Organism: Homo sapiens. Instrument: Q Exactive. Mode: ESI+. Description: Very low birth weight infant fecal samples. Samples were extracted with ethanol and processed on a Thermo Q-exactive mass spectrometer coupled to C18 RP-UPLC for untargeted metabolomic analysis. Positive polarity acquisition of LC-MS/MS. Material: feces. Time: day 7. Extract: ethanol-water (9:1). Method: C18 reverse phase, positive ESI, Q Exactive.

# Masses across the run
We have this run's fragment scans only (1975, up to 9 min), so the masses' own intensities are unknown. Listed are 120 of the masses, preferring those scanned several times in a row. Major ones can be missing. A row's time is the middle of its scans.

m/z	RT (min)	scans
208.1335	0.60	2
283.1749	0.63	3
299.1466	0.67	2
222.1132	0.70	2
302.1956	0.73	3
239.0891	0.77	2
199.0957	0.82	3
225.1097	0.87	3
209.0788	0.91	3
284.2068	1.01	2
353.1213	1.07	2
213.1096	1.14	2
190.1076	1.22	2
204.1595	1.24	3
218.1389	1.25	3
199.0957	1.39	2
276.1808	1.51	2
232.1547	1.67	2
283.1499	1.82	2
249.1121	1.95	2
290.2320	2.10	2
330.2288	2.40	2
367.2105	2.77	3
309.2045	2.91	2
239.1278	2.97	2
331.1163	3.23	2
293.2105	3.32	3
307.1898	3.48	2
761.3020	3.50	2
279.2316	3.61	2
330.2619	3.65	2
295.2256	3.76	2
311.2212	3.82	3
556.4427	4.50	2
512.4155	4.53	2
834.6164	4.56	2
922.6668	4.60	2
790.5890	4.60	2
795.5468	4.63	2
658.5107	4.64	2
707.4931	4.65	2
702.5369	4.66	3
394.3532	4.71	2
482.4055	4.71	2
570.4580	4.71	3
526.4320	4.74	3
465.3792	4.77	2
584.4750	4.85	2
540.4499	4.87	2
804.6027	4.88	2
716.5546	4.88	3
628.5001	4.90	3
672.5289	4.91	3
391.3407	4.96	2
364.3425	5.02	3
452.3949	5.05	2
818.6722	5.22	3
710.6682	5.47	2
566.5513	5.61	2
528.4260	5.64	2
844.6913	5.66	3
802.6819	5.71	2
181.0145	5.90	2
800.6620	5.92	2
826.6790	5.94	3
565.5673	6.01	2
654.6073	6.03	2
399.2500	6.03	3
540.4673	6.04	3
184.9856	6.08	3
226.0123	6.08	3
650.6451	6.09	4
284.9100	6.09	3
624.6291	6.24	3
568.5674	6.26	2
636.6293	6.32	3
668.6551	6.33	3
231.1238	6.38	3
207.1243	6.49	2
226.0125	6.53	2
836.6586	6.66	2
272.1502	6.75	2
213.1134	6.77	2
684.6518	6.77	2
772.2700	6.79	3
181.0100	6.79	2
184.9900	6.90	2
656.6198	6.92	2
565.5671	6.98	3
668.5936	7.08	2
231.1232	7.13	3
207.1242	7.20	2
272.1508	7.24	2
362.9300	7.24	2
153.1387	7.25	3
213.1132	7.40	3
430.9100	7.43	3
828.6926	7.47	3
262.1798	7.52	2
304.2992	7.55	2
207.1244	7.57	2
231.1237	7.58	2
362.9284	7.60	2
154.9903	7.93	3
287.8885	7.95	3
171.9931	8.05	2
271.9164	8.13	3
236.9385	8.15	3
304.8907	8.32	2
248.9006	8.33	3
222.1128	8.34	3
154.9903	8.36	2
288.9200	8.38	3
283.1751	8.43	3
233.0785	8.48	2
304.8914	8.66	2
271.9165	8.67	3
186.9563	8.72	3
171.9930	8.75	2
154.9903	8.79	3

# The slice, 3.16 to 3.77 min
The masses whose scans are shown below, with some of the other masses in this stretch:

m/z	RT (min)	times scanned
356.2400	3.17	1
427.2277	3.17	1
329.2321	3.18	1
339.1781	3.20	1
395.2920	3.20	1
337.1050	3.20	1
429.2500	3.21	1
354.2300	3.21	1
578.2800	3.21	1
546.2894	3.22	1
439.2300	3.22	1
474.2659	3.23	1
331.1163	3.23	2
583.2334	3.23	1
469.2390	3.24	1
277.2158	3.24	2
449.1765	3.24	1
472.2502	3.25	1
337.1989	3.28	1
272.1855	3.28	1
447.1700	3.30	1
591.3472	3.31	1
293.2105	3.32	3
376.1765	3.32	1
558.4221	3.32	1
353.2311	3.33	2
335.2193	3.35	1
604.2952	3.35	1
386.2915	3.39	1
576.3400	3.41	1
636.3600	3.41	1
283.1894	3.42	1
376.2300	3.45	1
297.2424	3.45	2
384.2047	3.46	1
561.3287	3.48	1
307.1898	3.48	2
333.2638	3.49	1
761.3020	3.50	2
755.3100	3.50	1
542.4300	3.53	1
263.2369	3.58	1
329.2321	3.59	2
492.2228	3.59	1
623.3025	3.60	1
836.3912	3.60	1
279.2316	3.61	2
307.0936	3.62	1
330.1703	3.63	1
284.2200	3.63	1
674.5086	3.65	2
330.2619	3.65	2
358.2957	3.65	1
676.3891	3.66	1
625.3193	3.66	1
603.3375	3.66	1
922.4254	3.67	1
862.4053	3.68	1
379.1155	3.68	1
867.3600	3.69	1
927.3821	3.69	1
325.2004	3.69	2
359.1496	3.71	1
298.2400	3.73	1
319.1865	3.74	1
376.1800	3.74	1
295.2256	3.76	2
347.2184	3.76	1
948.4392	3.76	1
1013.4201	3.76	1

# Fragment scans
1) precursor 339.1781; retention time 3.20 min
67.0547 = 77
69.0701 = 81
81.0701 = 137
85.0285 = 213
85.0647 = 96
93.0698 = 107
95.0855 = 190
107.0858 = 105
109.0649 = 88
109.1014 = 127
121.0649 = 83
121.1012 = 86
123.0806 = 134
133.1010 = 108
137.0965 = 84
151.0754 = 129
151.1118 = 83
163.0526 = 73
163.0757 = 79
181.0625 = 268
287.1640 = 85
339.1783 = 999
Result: Ion C16H28NaO6+, likely [M+Na]+ of C16H28O6; structure open. This ion alone may not settle the call. (p = 0.79)

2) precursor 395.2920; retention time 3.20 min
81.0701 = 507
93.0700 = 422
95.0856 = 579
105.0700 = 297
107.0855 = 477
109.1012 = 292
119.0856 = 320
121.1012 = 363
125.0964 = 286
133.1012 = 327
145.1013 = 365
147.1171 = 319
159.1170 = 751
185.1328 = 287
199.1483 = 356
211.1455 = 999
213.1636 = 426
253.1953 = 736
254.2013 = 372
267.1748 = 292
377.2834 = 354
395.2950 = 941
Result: Assigned ions: 253.1953 C19H25+, 213.1636 C16H21+, 159.1170 C12H15+, 107.0855 C8H11+, 95.0856 C7H11+, 81.0701 C6H9+. The ion is C27H39O2+. (p = 0.92).
Ranked candidates:
Calcipotriol, C=C1C(=CC=C2CCCC3(C)C2CCC3C(C)C=CC(O)C2CC2)CC(O)CC1O as [M+H-H2O]+ 7%
Cryptogenin, CC(CO)CCC(=O)C(C)C1C(=O)CC2C3CC=C4CC(O)CCC4(C)C3CCC21C as [M+H-2H2O]+ 4%
not listed 89%

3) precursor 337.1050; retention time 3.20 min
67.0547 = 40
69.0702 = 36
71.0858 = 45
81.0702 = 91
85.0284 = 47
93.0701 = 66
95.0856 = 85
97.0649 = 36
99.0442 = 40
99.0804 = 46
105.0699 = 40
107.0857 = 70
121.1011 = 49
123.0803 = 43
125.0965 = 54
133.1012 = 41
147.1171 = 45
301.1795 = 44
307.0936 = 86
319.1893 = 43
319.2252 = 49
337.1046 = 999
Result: Ion formula probably C18H18NaO5+. This scan alone may not settle the call. (p = 0.85)

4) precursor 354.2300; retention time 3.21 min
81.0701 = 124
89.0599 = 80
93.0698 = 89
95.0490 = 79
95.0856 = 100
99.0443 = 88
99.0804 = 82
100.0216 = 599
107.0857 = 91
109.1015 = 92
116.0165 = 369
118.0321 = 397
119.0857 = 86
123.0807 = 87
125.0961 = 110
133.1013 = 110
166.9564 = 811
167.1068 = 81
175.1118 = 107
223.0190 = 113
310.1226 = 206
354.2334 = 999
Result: Low-mass fragments fit 133.1013 C10H13+, 109.1015 C8H13+, 107.0857 C8H11+, 95.0856 C7H11+, 81.0701 C6H9+.

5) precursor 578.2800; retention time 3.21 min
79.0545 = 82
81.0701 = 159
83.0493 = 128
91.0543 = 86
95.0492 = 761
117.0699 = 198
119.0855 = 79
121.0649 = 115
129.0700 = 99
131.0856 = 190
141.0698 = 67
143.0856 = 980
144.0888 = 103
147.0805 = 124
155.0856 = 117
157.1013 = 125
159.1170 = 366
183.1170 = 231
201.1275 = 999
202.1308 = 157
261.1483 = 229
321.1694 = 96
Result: Fragments: 201.1275 C14H17O+, 159.1170 C12H15+, 143.0856 C11H11+, 95.0492 C6H7O+. Ion C26H44NO13+, likely [M+NH4]+ of C26H40O13; structure open. (p = 0.88)

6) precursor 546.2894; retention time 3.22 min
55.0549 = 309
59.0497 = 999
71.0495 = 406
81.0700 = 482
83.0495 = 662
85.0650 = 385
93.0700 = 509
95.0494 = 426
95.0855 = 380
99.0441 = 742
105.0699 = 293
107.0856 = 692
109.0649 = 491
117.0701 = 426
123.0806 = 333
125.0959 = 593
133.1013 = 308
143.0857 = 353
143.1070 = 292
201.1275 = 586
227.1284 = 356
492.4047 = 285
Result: Ion formula probably C24H45NNaO11+. This ion alone may not settle the call. (p = 0.57)

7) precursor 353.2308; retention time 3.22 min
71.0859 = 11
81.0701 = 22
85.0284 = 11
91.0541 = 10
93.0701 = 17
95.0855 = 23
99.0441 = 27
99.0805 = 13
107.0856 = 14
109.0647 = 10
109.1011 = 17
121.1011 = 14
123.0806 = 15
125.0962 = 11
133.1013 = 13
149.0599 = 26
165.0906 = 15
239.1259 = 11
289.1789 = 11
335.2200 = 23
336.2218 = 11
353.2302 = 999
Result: Ion formula probably C20H33O5+. This scan alone may not settle the call. (p = 0.83).
Ranked candidates for C20H32O5 [M+H]+:
Thromboxane A2, CCCCCC(O)C=CC1OC2CC(O2)C1CC=CCCCC(=O)O 19%
Narbonolide, CCC1OC(=O)C(C)C(=O)C(C)C(O)C(C)CC(C)C(=O)C=CC1C 4%
not listed 77%

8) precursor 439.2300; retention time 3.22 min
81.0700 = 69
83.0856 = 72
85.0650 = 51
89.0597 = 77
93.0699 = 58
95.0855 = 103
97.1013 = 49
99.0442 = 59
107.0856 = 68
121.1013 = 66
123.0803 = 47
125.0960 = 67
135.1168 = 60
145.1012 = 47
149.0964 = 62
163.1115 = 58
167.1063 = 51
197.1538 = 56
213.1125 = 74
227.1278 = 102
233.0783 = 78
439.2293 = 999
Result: Ion C21H36NaO8+, likely [M+Na]+ of C21H36O8; structure open. This scan alone may not settle the call. (p = 0.89)

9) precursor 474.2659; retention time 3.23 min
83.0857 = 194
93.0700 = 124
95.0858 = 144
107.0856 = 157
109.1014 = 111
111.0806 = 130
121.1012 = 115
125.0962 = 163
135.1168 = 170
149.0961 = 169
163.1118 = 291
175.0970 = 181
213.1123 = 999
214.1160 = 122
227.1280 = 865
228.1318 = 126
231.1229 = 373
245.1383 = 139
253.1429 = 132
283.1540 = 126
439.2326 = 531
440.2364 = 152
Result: Low-mass fragments fit 135.1168 C10H15+, 107.0856 C8H11+, 95.0858 C7H11+, 93.0700 C7H9+, 83.0857 C6H11+.

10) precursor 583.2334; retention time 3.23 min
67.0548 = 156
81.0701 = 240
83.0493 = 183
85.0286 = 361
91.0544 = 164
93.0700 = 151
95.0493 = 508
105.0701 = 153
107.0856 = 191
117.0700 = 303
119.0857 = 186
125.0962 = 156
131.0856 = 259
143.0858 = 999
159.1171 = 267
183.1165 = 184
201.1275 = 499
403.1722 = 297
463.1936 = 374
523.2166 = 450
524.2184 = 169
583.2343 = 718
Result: Comes out with scan 5, and the two masses fit one molecule, C26H40O13, as [M+NH4]+ there and [M+Na]+ here. That would make the ion C26H40NaO13+.

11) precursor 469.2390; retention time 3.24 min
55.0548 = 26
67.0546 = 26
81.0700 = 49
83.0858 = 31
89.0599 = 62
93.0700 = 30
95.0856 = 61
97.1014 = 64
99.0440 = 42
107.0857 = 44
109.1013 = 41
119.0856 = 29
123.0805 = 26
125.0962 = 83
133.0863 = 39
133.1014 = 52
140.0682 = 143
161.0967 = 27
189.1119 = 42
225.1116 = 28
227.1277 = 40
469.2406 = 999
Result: Peaks explained: 125.0962 C8H13O+, 97.1014 C7H13+, 95.0856 C7H11+, 89.0599 C4H9O2+. Ion formula probably C22H38NaO9+. (p = 0.65)

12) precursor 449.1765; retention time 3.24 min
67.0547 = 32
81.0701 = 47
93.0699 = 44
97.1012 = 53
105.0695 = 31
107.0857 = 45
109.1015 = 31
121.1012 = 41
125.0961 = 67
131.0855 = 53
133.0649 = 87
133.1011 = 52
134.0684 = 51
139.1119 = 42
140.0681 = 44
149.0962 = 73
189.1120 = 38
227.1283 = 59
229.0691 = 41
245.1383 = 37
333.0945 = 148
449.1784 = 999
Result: Ion formula probably C21H30NaO9+. This ion alone may not settle the call. (p = 0.62)

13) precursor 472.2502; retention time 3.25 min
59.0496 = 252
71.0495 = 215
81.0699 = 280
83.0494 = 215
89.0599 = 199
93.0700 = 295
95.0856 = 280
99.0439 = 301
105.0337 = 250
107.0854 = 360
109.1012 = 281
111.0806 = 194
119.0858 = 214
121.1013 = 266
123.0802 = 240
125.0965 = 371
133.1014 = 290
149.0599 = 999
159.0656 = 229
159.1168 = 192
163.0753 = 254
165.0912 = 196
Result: Ion formula probably C21H39NNaO9+. This ion alone may not settle the call. (p = 0.80)

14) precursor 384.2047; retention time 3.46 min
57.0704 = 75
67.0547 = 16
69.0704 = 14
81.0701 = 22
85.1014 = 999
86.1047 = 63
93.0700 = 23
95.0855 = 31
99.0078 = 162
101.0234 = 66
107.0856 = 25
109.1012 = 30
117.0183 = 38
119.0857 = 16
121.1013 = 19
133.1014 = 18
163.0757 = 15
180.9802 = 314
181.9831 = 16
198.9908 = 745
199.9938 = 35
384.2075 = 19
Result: Peaks explained: 198.9908 C4H7O7S+, 180.9802 C4H5O6S+, 85.1014 C6H13+. Ion C16H34NO7S+, likely [M+NH4]+ of C16H30O7S; structure open. (p = 0.99). Likely class: Fatty Acyls.
Ranked candidates for C16H30O7S [M+NH4]+:
1,4-di(hexan-2-yloxy)-1,4-dioxobutane-2-sulfonic acid, CCCCC(C)OC(=O)CC(C(=O)OC(C)CCCC)S(=O)(=O)O 6%
CC(C)CC(C)OC(=O)CC(C(=O)OC(C)CC(C)C)S(=O)(=O)O 5%
1,4-bis(2-ethylbutoxy)-1,4-dioxobutane-2-sulfonic acid, CCC(CC)COC(=O)CC(C(=O)OCC(CC)CC)S(=O)(=O)O 4%
1,4-dihexoxy-1,4-dioxobutane-2-sulfonic acid, CCCCCCOC(=O)CC(C(=O)OCCCCCC)S(=O)(=O)O 3%
CC(OC(=O)CC(C(=O)OC(C)C(C)(C)C)S(=O)(=O)O)C(C)(C)C 3%
not listed 79%

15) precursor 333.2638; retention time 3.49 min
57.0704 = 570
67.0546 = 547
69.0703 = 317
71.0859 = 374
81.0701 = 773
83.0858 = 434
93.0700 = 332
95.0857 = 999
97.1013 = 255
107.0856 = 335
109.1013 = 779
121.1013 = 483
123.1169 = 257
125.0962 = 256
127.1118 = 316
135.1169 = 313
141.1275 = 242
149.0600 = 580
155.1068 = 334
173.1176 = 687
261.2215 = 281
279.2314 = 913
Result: Fragment formulas: 279.2314 C18H31O2+, 173.1176 C9H17O3+, 109.1013 C8H13+, 95.0857 C7H11+, 81.0701 C6H9+, 57.0704 C4H9+. Ion C18H37O5+, likely [M+H]+ of C18H36O5; structure open. (p = 0.92). Likely class: Fatty Acyls.
Ranked candidates for C18H36O5 [M+H]+:
CCCCCC(O)C(O)CC(O)CCCCCCCCC(=O)O (in silico) 5%
9,10,13-trihydroxystearic acid, CCCCCC(O)CCC(O)C(O)CCCCCCCC(=O)O 4%
9,12,13-trihydroxyoctadecanoic acid, CCCCCC(O)C(O)CCC(O)CCCCCCCC(=O)O (in silico) 3%
not listed 88%

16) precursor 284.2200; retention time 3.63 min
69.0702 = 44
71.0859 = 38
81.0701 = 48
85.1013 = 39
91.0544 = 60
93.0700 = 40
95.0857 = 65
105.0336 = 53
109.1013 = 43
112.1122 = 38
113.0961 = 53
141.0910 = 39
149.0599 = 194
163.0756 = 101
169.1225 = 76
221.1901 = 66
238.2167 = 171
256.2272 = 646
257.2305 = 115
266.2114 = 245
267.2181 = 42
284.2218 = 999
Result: Assigned product ions: 266.2114 C16H28NO2+, 256.2272 C15H30NO2+, 238.2167 C15H28NO+, 149.0599 C9H9O2+. The ion is C16H30NO3+. (p = 0.96)

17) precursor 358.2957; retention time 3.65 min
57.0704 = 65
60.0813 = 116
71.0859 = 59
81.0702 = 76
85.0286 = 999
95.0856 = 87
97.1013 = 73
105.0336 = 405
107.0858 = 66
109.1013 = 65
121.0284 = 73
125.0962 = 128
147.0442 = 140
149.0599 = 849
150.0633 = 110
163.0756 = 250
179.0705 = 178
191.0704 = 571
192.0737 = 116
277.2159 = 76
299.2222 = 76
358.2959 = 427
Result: Peaks explained: 163.0756 C10H11O2+, 149.0599 C9H9O2+, 105.0336 C7H5O+, 85.0286 C4H5O2+. [M+H]+ of CAR 13:0, C20H39NO4 (rule-based lipid annotation).

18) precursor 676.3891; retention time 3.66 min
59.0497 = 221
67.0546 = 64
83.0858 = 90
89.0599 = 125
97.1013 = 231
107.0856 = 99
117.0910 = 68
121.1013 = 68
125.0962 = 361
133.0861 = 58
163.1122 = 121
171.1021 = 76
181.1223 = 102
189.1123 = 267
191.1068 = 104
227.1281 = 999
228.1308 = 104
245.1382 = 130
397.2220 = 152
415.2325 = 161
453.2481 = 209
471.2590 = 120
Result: Tentative formulas, best first: C33H58NO13+ 0.25. Low-mass fragments fit 163.1122 C11H15O+, 107.0856 C8H11+, 97.1013 C7H13+, 89.0599 C4H9O2+, 59.0497 C3H7O+.

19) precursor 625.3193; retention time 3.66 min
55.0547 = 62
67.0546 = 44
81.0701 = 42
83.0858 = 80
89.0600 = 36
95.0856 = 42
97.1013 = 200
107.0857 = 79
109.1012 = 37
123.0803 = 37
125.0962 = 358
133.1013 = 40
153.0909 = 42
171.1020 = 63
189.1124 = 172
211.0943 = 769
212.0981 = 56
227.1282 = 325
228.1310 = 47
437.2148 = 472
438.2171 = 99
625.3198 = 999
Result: Assigned ions: 227.1282 C12H19O4+, 211.0943 C9H16NaO4+, 125.0962 C8H13O+. Ion formula probably C30H50NaO12+.

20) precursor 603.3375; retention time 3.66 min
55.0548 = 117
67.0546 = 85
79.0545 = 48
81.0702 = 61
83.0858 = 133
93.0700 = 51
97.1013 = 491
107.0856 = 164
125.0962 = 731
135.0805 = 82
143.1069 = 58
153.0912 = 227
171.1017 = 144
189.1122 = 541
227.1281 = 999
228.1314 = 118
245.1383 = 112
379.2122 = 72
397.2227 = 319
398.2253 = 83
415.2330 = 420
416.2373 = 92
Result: Fragment formulas: 227.1281 C12H19O4+, 189.1122 C9H17O4+, 125.0962 C8H13O+, 97.1013 C7H13+. Ion formula probably C30H51O12+.

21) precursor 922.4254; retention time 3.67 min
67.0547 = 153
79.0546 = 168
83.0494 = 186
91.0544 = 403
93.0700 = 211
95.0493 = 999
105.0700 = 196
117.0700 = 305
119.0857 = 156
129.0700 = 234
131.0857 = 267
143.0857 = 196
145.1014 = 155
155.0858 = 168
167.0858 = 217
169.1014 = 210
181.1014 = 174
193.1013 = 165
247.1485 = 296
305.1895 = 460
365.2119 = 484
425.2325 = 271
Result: Low-mass fragments fit 131.0857 C10H11+, 129.0700 C10H9+, 117.0700 C9H9+, 93.0700 C7H9+, 91.0544 C7H7+. Often a marker: 91.0544 (benzyl or tropylium); isomers are possible.

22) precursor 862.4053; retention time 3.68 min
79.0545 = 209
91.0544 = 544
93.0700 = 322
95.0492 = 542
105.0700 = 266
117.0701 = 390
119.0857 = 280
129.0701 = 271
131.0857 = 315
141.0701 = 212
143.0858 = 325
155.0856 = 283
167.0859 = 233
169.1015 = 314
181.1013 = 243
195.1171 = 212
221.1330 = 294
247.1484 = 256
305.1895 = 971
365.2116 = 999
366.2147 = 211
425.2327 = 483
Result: Low-mass fragments fit 143.0858 C11H11+, 131.0857 C10H11+, 117.0701 C9H9+, 93.0700 C7H9+, 91.0544 C7H7+. Often a marker: 91.0544 (benzyl or tropylium); isomers are possible.

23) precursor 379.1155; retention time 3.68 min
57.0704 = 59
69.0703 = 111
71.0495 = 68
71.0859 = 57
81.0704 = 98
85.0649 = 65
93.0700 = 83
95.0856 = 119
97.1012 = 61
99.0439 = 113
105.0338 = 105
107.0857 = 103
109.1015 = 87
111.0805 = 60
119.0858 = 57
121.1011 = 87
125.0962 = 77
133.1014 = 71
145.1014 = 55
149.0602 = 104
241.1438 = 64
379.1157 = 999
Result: Assigned product ions: 99.0439 C5H7O2+, 95.0856 C7H11+, 69.0703 C5H9+. Ion formula probably C20H20NaO6+. (p = 0.56)

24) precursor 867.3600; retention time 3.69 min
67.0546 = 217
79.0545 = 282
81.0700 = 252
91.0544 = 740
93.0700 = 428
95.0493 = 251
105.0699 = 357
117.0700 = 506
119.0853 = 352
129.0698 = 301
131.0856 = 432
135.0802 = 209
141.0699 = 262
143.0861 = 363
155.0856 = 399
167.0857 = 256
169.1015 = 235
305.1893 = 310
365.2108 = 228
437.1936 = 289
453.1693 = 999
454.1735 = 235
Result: Low-mass fragments fit 155.0856 C12H11+, 131.0856 C10H11+, 117.0700 C9H9+, 93.0700 C7H9+, 91.0544 C7H7+. Often a marker: 91.0544 (benzyl or tropylium); isomers are possible.

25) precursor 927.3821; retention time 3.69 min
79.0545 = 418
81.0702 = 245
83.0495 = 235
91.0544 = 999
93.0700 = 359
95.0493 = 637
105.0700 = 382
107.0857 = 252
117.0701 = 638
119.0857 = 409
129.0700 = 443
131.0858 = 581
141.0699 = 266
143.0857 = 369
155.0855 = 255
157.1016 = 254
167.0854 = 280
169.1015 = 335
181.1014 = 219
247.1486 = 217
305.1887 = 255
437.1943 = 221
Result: Low-mass fragments fit 131.0858 C10H11+, 129.0700 C10H9+, 117.0701 C9H9+, 91.0544 C7H7+, 79.0545 C6H7+. Often a marker: 91.0544 (benzyl or tropylium); isomers are possible.

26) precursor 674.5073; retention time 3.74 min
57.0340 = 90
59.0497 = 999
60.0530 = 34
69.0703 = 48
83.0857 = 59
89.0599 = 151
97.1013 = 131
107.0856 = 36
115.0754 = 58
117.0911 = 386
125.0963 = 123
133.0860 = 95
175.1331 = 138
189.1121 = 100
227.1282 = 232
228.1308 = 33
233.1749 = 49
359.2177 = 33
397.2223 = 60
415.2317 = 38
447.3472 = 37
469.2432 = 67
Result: [M+NH4]+ of C33H68O12, probably PPG (11), CC(O)COC(C)COC(C)COC(C)COC(C)COC(C)COC(C)COC(C)COC(C)COC(C)COC(C)CO. (p = 0.88). Likely class: Organooxygen compounds.
Ranked candidates for C33H68O12 [M+NH4]+:
PPG (11), CC(O)COC(C)COC(C)COC(C)COC(C)COC(C)COC(C)COC(C)COC(C)COC(C)COC(C)CO 88%
not listed 12%

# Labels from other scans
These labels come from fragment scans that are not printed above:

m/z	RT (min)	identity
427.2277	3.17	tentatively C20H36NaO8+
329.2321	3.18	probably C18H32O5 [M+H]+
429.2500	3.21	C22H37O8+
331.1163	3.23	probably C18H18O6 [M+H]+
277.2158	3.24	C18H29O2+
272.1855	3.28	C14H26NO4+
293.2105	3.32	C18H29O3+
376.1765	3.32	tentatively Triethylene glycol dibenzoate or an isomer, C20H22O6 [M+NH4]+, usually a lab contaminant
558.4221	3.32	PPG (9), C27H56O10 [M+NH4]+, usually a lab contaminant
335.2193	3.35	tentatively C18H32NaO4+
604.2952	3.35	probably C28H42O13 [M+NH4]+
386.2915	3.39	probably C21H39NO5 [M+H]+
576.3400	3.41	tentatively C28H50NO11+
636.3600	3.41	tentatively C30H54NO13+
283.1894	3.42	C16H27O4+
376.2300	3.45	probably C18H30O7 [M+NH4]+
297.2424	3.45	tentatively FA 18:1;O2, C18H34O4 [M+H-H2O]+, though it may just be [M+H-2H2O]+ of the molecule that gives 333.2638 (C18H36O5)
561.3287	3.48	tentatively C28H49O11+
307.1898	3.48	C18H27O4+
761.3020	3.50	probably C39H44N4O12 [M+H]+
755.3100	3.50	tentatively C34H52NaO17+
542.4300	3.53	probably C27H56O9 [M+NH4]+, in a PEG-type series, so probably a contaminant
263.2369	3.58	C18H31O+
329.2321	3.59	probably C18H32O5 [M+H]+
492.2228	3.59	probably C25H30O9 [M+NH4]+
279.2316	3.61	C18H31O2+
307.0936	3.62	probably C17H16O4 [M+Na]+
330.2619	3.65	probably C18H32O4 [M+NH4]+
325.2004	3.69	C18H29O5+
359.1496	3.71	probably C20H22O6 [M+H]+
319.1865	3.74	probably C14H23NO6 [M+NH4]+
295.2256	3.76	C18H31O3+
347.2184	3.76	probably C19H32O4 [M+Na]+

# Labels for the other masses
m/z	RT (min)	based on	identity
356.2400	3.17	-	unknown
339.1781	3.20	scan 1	probably C16H28O6 [M+Na]+
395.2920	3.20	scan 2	C27H39O2+
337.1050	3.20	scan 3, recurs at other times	tentatively C18H18NaO5+ (perhaps background, or a peak's tail)
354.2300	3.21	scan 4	unknown
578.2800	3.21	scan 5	probably C26H40O13 [M+NH4]+
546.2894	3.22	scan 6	tentatively C24H45NNaO11+
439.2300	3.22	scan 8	probably C21H36O8 [M+Na]+
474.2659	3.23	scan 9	unknown
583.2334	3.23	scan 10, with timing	probably [M+Na]+ of the molecule that gives 578.2800 (C26H40O13)
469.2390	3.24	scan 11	tentatively C22H38NaO9+
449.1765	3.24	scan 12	tentatively C21H30NaO9+
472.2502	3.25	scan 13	tentatively C21H39NNaO9+
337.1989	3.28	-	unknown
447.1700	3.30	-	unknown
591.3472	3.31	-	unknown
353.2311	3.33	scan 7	tentatively C20H33O5+
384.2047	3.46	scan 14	probably C16H30O7S [M+NH4]+
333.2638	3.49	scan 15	probably C18H36O5 [M+H]+
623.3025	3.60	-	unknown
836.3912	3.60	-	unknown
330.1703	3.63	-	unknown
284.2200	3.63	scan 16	C16H30NO3+
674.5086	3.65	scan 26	likely PPG (11), C33H68O12 [M+NH4]+, usually a lab contaminant
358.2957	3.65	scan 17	CAR 13:0, C20H39NO4 [M+H]+
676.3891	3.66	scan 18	unknown
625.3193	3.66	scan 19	tentatively C30H50NaO12+
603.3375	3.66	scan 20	tentatively C30H51O12+
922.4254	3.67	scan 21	unknown
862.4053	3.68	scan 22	unknown
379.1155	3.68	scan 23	tentatively C20H20NaO6+
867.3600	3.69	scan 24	unknown
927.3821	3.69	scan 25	unknown
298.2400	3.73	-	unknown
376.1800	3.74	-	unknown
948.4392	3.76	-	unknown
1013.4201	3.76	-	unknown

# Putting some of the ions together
- At 3.21 min, 2 masses probably come from one molecule, C26H40O13: 578.2800 [M+NH4]+ and 583.2334 [M+Na]+.